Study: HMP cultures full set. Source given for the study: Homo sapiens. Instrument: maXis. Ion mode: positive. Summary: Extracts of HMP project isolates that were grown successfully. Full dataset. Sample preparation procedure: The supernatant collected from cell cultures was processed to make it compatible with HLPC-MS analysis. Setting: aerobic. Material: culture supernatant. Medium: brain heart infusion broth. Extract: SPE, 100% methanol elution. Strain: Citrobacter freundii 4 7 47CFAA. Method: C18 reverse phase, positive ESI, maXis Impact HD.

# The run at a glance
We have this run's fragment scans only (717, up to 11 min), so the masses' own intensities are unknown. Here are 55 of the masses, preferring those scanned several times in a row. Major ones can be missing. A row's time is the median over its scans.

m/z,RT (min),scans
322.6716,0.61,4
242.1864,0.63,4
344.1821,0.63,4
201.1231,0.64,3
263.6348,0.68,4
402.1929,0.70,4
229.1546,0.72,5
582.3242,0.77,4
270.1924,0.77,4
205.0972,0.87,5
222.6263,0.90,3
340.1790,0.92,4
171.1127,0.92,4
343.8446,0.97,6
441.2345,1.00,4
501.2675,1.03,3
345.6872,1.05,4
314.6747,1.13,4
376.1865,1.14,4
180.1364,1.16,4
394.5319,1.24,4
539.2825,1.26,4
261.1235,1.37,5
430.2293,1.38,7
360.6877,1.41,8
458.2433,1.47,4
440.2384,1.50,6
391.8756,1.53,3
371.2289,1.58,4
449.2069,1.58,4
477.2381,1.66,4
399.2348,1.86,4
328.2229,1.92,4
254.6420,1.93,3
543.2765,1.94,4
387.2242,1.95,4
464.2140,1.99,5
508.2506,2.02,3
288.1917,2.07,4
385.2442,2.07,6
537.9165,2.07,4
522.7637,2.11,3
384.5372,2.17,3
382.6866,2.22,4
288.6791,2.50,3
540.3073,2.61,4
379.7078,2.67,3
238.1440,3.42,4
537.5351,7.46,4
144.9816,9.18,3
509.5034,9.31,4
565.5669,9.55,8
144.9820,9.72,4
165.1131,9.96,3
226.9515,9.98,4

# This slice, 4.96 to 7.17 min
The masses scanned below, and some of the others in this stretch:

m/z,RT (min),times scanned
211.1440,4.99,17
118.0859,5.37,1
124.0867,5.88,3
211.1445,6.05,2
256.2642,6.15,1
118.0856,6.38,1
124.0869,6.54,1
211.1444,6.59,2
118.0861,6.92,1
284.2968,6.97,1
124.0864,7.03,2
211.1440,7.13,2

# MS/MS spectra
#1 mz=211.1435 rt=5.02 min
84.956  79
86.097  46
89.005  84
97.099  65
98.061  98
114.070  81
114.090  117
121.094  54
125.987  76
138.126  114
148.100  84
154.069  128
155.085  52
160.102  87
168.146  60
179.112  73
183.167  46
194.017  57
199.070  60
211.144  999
Ion formula C11H19N2O2+; adduct and structure open.

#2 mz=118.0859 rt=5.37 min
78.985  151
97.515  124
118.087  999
Best ion formula, uncertain: C5H12NO2+. This scan alone may not settle the call.

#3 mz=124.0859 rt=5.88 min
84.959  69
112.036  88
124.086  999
Best ion formula, uncertain: C6H10N3+. This scan alone may not settle the call.

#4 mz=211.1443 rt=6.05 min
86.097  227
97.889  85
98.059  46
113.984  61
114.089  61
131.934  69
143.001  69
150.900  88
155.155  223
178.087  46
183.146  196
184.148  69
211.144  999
C11H19N2O2+; most likely C11H18N2O2 as [M+H]+. No structure assigned.

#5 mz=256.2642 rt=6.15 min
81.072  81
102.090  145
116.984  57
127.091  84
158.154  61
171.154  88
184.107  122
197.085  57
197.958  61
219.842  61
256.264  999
C16H34NO+; most likely C16H33NO as [M+H]+. No structure assigned.

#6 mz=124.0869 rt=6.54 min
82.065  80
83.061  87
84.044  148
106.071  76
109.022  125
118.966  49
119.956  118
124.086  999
Best ion formula, uncertain: C6H10N3+.

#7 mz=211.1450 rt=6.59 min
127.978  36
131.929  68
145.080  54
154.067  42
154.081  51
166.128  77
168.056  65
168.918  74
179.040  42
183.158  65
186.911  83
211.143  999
Best ion formula, uncertain: C11H19N2O2+. This scan alone may not settle the call.

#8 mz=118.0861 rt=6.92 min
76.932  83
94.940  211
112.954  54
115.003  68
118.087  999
Ion formula C5H12NO2+; adduct and structure open.

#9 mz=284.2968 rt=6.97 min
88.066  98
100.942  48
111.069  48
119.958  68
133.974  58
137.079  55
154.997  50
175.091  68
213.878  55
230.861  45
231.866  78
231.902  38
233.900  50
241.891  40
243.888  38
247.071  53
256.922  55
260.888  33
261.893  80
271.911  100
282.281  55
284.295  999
Best ion formula, uncertain: C18H38NO+. This scan alone may not settle the call.

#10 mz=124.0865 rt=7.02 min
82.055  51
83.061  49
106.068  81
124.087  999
Ion formula C6H10N3+; adduct and structure open.

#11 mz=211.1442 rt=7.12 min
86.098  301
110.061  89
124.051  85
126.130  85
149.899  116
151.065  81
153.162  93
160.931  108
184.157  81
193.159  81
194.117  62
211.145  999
Best ion formula, uncertain: C11H19N2O2+.

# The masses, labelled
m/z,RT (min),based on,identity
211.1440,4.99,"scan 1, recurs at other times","probably C11H19N2O2+ (perhaps background, or a peak's tail)"
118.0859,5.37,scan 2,tentatively C5H12NO2+
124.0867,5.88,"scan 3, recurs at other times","tentatively C6H10N3+ (perhaps background, or a peak's tail)"
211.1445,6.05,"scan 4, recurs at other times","probably C11H18N2O2 [M+H]+ (perhaps background, or a peak's tail)"
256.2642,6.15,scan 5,probably C16H33NO [M+H]+
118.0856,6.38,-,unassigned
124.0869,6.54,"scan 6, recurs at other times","tentatively C6H10N3+ (perhaps background, or a peak's tail)"
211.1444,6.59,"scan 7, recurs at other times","tentatively C11H19N2O2+ (perhaps background, or a peak's tail)"
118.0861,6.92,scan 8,probably C5H12NO2+
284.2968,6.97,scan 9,tentatively C18H38NO+
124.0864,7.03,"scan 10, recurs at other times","probably C6H10N3+ (perhaps background, or a peak's tail)"
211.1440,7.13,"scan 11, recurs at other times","tentatively C11H19N2O2+ (perhaps background, or a peak's tail)"